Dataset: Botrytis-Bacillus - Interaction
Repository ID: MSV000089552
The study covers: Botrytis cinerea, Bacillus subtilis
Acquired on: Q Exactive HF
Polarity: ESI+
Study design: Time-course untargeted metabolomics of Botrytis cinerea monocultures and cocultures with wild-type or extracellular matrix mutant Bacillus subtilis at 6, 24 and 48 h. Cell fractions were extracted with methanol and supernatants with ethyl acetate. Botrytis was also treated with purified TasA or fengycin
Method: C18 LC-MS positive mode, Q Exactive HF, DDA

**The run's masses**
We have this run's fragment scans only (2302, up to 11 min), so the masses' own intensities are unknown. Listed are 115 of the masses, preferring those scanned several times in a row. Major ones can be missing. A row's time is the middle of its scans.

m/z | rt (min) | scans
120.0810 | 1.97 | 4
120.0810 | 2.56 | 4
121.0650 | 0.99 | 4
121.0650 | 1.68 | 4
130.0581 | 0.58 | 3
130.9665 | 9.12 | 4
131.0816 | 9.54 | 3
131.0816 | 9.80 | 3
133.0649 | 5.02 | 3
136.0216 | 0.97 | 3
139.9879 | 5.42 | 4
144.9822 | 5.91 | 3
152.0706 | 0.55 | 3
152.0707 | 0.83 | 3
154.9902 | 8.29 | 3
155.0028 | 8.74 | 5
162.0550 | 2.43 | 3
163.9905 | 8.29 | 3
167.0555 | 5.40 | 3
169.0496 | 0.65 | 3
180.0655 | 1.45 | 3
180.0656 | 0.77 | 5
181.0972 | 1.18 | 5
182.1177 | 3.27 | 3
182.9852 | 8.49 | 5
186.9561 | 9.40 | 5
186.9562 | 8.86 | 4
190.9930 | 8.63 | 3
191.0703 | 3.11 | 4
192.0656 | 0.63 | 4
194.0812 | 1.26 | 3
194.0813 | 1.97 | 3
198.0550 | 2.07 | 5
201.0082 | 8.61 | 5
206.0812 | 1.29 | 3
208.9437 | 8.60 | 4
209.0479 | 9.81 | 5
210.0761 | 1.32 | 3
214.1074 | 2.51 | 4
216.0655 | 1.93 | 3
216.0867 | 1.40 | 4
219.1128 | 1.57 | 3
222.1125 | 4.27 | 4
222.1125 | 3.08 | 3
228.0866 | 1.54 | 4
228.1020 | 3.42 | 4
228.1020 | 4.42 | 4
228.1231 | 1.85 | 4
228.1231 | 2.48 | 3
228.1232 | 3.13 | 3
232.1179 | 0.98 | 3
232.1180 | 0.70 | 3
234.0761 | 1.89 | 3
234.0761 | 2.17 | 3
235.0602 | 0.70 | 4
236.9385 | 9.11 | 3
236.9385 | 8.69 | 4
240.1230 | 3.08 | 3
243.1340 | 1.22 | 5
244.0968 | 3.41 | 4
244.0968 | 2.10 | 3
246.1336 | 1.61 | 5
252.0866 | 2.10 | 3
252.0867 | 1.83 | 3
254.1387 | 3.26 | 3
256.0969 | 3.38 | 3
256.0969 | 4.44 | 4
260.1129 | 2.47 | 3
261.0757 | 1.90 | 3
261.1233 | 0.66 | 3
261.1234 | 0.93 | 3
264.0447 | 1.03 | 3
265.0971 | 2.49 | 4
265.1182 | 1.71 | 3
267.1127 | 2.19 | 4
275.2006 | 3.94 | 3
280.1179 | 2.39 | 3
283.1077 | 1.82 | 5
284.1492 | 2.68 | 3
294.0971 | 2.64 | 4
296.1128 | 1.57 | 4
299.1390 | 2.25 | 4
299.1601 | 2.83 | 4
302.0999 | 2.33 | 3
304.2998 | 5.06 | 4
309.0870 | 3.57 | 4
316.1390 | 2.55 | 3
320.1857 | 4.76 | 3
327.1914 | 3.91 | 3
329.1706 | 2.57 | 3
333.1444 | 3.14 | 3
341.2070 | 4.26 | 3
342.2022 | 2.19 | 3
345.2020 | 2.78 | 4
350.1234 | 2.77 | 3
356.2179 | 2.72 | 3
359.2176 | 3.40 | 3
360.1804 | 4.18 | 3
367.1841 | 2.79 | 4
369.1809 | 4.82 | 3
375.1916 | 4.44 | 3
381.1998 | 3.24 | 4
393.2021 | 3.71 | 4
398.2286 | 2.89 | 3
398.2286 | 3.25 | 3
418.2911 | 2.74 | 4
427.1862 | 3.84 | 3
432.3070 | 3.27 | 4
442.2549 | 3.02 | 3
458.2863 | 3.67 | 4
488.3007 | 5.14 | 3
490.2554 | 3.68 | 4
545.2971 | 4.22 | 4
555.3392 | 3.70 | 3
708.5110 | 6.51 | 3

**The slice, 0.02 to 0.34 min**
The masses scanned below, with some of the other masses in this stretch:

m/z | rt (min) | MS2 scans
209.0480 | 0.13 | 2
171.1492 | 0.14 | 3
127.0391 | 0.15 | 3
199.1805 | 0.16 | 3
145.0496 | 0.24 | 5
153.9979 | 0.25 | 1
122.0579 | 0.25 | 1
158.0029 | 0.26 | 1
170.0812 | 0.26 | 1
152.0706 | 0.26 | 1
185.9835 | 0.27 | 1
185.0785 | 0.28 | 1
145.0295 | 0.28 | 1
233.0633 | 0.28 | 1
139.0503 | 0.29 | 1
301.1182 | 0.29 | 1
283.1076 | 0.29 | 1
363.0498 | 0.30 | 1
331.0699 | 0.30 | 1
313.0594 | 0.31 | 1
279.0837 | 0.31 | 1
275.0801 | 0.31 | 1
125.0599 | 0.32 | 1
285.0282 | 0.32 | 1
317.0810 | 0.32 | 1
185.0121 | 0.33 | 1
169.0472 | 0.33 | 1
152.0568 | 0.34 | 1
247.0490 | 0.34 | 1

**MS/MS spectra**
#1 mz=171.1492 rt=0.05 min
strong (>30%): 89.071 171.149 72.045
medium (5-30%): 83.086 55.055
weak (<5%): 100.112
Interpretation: Likely formula C9H18N2O ([M+H]+, ion C9H19N2O+). Estimated probability 0.90.
Fragment ions: 171.149 precursor | 100.112 C6H14N+ loss of C3H5NO | 89.071 C3H9N2O+ loss of C6H10 | 83.086 C6H11+ loss of C3H8N2O | 72.045 C3H6NO+ loss of C6H13N | 55.055 C4H7+
Structure candidates for C9H18N2O [M+H]+, most likely first: 3-Cyclohexyl-1,1-dimethylurea, CN(C)C(=O)NC1CCCCC1 (28%) | none of these (72%)

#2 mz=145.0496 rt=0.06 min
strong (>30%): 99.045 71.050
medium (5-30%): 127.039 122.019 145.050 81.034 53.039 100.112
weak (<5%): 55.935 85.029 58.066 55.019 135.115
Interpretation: The ion is C6H9O4+. May be an in-source fragment. Estimated probability 1.00.
Fragment ions: 145.050 precursor | 127.039 C6H7O3+ loss of H2O | 99.045 C5H7O2+ loss of CH2O2 | 85.029 C4H5O2+ loss of C2H4O2 | 81.034 C5H5O+ loss of CH2O2 + H2O | 71.050 C4H7O+ loss of C2H2O3 | 53.039 C4H5+ loss of C2H4O4

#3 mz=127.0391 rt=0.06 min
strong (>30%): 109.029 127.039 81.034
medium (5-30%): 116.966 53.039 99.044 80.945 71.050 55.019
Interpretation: The ion is C6H7O3+. Estimated probability 1.00.
Fragment ions: 127.039 precursor | 109.029 C6H5O2+ loss of H2O | 99.044 C5H7O2+ loss of CO | 81.034 C5H5O+ loss of CH2O2 | 71.050 C4H7O+ loss of C2O2 | 55.019 C3H3O+ loss of C3H4O2 | 53.039 C4H5+ loss of C2H2O3

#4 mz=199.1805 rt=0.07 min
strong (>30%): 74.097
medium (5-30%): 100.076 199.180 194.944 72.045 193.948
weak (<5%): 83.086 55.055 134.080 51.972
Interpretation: Likely formula C11H22N2O ([M+H]+, ion C11H23N2O+). Estimated probability 0.94. Class: Organic carbonic acids and derivatives.
Fragment ions: 199.180 precursor | 100.076 C5H10NO+ loss of C6H13N | 83.086 C6H11+ | 74.097 C4H12N+ | 72.045 C3H6NO+
Structure candidates for C11H22N2O [M+H]+, most likely first: 3-cyclohexyl-1,1-diethylurea, CCN(CC)C(=O)NC1CCCCC1 (20%) | none of these (80%)

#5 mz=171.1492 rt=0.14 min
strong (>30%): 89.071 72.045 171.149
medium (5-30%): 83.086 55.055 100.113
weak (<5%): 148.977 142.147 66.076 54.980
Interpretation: Likely formula C9H18N2O ([M+H]+, ion C9H19N2O+). Estimated probability 0.90.
Fragment ions: 171.149 precursor | 100.113 C6H14N+ loss of C3H5NO | 89.071 C3H9N2O+ loss of C6H10 | 83.086 C6H11+ loss of C3H8N2O | 72.045 C3H6NO+ loss of C6H13N | 55.055 C4H7+
Structure candidates for C9H18N2O [M+H]+, most likely first: 3-Cyclohexyl-1,1-dimethylurea, CN(C)C(=O)NC1CCCCC1 (28%) | none of these (72%)

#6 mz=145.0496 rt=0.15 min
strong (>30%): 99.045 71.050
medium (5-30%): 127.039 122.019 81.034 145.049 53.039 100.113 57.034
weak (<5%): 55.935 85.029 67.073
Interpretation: The ion is C6H9O4+. May be an in-source fragment. Estimated probability 1.00.
Fragment ions: 145.049 precursor | 127.039 C6H7O3+ loss of H2O | 99.045 C5H7O2+ loss of CH2O2 | 85.029 C4H5O2+ loss of C2H4O2 | 81.034 C5H5O+ loss of CH2O2 + H2O | 71.050 C4H7O+ loss of C2H2O3 | 57.034 C3H5O+ loss of C3H4O3 | 53.039 C4H5+ loss of C2H4O4

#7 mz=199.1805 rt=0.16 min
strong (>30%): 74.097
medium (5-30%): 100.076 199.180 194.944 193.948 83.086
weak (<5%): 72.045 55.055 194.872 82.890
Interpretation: Likely formula C11H22N2O ([M+H]+, ion C11H23N2O+). Estimated probability 0.95.
Fragment ions: 199.180 precursor | 100.076 C5H10NO+ loss of C6H13N | 83.086 C6H11+ | 74.097 C4H12N+ | 72.045 C3H6NO+
Structure candidates for C11H22N2O [M+H]+, most likely first: 3-cyclohexyl-1,1-diethylurea, CCN(CC)C(=O)NC1CCCCC1 (20%) | none of these (80%)

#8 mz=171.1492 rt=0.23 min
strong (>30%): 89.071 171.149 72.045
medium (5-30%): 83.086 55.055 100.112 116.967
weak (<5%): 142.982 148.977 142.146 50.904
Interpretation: Likely formula C9H18N2O ([M+H]+, ion C9H19N2O+). Estimated probability 0.90.
Fragment ions: 171.149 precursor | 100.112 C6H14N+ loss of C3H5NO | 89.071 C3H9N2O+ loss of C6H10 | 83.086 C6H11+ loss of C3H8N2O | 72.045 C3H6NO+ loss of C6H13N | 55.055 C4H7+
Structure candidates for C9H18N2O [M+H]+, most likely first: 3-Cyclohexyl-1,1-dimethylurea, CN(C)C(=O)NC1CCCCC1 (28%) | none of these (72%)

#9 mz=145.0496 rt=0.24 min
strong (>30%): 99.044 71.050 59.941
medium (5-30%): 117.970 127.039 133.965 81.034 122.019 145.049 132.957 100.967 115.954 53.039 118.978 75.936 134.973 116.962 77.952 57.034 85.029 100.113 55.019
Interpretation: The ion is C6H9O4+. May be an in-source fragment. Estimated probability 1.00.
Fragment ions: 145.049 precursor | 127.039 C6H7O3+ loss of H2O | 99.044 C5H7O2+ loss of CH2O2 | 85.029 C4H5O2+ loss of C2H4O2 | 81.034 C5H5O+ loss of CH2O2 + H2O | 71.050 C4H7O+ loss of C2H2O3 | 57.034 C3H5O+ loss of C3H4O3 | 55.019 C3H3O+ loss of C3H6O3 | 53.039 C4H5+ loss of C2H4O4

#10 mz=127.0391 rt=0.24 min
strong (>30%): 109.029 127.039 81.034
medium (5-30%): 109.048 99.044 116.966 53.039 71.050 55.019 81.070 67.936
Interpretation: The ion is C6H7O3+. Estimated probability 1.00.
Fragment ions: 127.039 precursor | 109.029 C6H5O2+ loss of H2O | 99.044 C5H7O2+ loss of CO | 81.034 C5H5O+ loss of CH2O2 | 71.050 C4H7O+ loss of C2O2 | 55.019 C3H3O+ loss of C3H4O2 | 53.039 C4H5+ loss of C2H2O3

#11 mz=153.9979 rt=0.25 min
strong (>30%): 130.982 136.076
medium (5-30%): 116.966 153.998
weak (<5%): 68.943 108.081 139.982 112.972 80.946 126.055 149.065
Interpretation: Likely inorganic or metal-containing ion. Estimated probability 0.80.

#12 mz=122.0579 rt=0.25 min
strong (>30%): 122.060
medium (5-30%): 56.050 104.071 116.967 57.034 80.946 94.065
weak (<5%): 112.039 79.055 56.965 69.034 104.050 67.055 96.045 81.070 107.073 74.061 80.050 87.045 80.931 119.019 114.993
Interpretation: Likely inorganic or metal-containing ion. A better scan would help confirm this. Estimated probability 0.78.

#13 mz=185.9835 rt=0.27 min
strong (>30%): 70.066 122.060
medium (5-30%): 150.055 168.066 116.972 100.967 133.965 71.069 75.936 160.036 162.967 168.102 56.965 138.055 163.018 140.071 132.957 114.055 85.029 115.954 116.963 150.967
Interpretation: Likely inorganic or metal-containing ion. A better scan would help confirm this. Estimated probability 0.78.

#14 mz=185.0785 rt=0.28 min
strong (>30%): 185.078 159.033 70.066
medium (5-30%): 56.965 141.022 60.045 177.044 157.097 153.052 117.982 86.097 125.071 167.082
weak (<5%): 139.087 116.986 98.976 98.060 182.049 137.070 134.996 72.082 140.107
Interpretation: Mass differences fit CH4O to 153.052. Low-mass fragments fit 139.087 C7H11N2O+, 125.071 C6H9N2O+. No confident formula. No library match.

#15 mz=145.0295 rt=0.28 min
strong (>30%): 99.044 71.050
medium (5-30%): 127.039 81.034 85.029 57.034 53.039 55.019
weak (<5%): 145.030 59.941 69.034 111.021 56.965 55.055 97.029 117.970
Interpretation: Likely inorganic or metal-containing ion. A better scan would help confirm this. Estimated probability 0.78.

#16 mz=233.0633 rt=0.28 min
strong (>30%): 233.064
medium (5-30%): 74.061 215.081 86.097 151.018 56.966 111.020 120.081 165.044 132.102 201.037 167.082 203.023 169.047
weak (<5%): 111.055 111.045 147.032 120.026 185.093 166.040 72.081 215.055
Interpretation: Mass differences fit CH4O to 201.037, CH2O2 + H2O to 169.047. Low-mass fragments fit 111.055 C5H7N2O+, 74.061 C3H8NO+. No confident formula. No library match.

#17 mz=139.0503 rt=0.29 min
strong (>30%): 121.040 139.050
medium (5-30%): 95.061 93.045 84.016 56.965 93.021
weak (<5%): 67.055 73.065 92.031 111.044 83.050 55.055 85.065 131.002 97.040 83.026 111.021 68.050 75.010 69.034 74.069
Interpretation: [M+H]+ of C6H6N2O2. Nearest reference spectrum Urocanic acid, O=C(O)C=Cc1cnc[nH]1; the fit is partial, so an isomer is as likely.
Fragment ions: 139.050 precursor | 121.040 C6H5N2O+ loss of H2O | 97.040 C4H5N2O+ loss of C2H2O | 95.061 C5H7N2+ loss of CO2 | 93.045 C5H5N2+ loss of CH2O2 | 68.050 C4H6N+ loss of C2HNO2

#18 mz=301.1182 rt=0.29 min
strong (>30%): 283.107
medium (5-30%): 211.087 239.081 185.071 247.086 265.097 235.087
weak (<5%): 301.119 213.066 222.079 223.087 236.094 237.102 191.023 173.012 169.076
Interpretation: [M+H]+ of C16H16N2O4; best candidate, uncertain: 3,4,5-trihydroxy-1-(9H-pyrido[3,4-b]indol-1-yl)pentan-1-one, O=C(CC(O)C(O)CO)c1nccc2c1[nH]c1ccccc12. Estimated probability 0.64. Class: Harmala alkaloids.
Fragment ions: 301.119 precursor | 283.107 C16H15N2O3+ loss of H2O | 265.097 C16H13N2O2+ loss of 2 H2O | 247.086 C16H11N2O+ loss of 3 H2O | 239.081 C14H11N2O2+ loss of C2H6O2 | 235.087 C15H11N2O+ | 211.087 C13H11N2O+ loss of C3H6O3 | 185.071 C11H9N2O+
Structure candidates for C16H16N2O4 [M+H]+, most likely first: 3,4,5-trihydroxy-1-(9H-pyrido[3,4-b]indol-1-yl)pentan-1-one, O=C(CC(O)C(O)CO)c1nccc2c1[nH]c1ccccc12 (64%) | 3,4,5-trihydroxy-2-(9H-pyrido[3,4-b]indol-1-yl)pentanal, O=CC(c1nccc2c1[nH]c1ccccc12)C(O)C(O)CO (3%) | none of these (33%)

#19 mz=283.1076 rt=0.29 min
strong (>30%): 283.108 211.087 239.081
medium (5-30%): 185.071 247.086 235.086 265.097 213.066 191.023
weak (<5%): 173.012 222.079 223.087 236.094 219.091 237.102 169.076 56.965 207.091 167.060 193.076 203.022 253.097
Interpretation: Appears at about the same time as scan 18, and the two masses fit one molecule, C16H16N2O4, as [M+H]+ there and [M+H-H2O]+ here. So this ion is probably C16H15N2O3+.
Fragment ions: 283.108 precursor | 247.086 C16H11N2O+ loss of 2 H2O | 239.081 C14H11N2O2+ loss of C2H4O | 235.086 C15H11N2O+ loss of CH4O2 | 223.087 C14H11N2O+ loss of C2H4O2 | 219.091 C15H11N2+ loss of CH2O2 + H2O | 213.066 C12H9N2O2+ loss of C4H6O | 211.087 C13H11N2O+ loss of C3H4O2 | 185.071 C11H9N2O+ loss of C5H6O2 | 169.076 C11H9N2+

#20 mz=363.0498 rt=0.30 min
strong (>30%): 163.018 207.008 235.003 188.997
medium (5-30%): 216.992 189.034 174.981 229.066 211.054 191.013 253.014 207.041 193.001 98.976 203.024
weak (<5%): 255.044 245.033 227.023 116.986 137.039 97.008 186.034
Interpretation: Likely metal adduct ion. Estimated probability 0.69.

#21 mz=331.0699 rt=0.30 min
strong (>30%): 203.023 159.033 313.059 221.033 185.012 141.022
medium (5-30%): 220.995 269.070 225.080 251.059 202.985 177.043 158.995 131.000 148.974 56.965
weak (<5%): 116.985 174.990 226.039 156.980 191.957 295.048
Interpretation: Mass differences fit H2O to 313.059, C6H10O4 to 185.012. No confident formula. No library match.

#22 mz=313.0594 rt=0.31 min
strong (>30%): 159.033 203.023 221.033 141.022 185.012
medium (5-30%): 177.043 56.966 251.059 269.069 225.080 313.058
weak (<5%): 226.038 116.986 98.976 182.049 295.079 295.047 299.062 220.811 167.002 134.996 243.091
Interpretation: Reads as calcium adduct ion (CaC12H17O7+). Estimated probability 0.67.

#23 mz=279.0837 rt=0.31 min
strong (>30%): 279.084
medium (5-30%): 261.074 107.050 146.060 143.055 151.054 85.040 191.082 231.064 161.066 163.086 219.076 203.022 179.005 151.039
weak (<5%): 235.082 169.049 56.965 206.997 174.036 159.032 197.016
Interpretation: Mass differences fit H2O to 261.074. Low-mass fragments fit 107.050 C7H7O+, 85.040 C3H5N2O+. No confident formula. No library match.

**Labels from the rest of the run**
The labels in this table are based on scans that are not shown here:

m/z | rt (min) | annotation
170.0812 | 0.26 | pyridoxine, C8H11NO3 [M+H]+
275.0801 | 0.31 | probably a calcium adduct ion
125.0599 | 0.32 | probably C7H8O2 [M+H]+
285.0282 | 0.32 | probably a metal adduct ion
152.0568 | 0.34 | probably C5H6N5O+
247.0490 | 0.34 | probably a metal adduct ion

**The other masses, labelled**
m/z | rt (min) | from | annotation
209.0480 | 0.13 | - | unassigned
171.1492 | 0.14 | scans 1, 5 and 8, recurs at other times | probably C9H18N2O [M+H]+ (perhaps background, or a peak's tail)
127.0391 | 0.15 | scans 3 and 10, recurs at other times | C6H7O3+ (perhaps background, or a peak's tail)
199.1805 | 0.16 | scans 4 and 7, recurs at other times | probably C11H22N2O [M+H]+ (perhaps background, or a peak's tail)
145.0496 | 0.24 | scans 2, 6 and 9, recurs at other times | C6H9O4+ (perhaps background, or a peak's tail)
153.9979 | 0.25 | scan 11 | probably an inorganic or metal-containing ion
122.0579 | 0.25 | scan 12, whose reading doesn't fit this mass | unassigned
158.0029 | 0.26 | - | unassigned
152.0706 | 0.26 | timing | probably [M+H-H2O]+ of the molecule that gives 170.0812 (pyridoxine)
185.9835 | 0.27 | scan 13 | probably an inorganic or metal-containing ion
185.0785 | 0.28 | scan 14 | unassigned
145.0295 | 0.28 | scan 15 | probably an inorganic or metal-containing ion
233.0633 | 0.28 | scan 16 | unassigned
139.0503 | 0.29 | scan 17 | tentatively Urocanic acid or an isomer, C6H6N2O2 [M+H]+
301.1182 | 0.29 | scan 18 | tentatively 3,4,5-trihydroxy-1-(9H-pyrido[3,4-b]indol-1-yl)pentan-1-one, C16H16N2O4 [M+H]+
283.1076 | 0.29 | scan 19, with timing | probably [M+H-H2O]+ of the molecule that gives 301.1182 (C16H16N2O4)
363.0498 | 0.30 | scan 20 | probably a metal adduct ion
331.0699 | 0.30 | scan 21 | unassigned
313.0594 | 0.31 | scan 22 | probably a calcium adduct ion
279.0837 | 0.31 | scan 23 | unassigned
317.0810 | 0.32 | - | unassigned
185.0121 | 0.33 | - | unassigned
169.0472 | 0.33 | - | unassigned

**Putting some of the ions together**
- At 0.26 min, 2 masses probably come from one molecule, pyridoxine (C8H11NO3): 170.0812 [M+H]+ and 152.0706 [M+H-H2O]+.
- At 0.29 min, 2 masses probably come from one molecule, tentatively 3,4,5-trihydroxy-1-(9H-pyrido[3,4-b]indol-1-yl)pentan-1-one (C16H16N2O4): 301.1182 [M+H]+ and 283.1076 [M+H-H2O]+.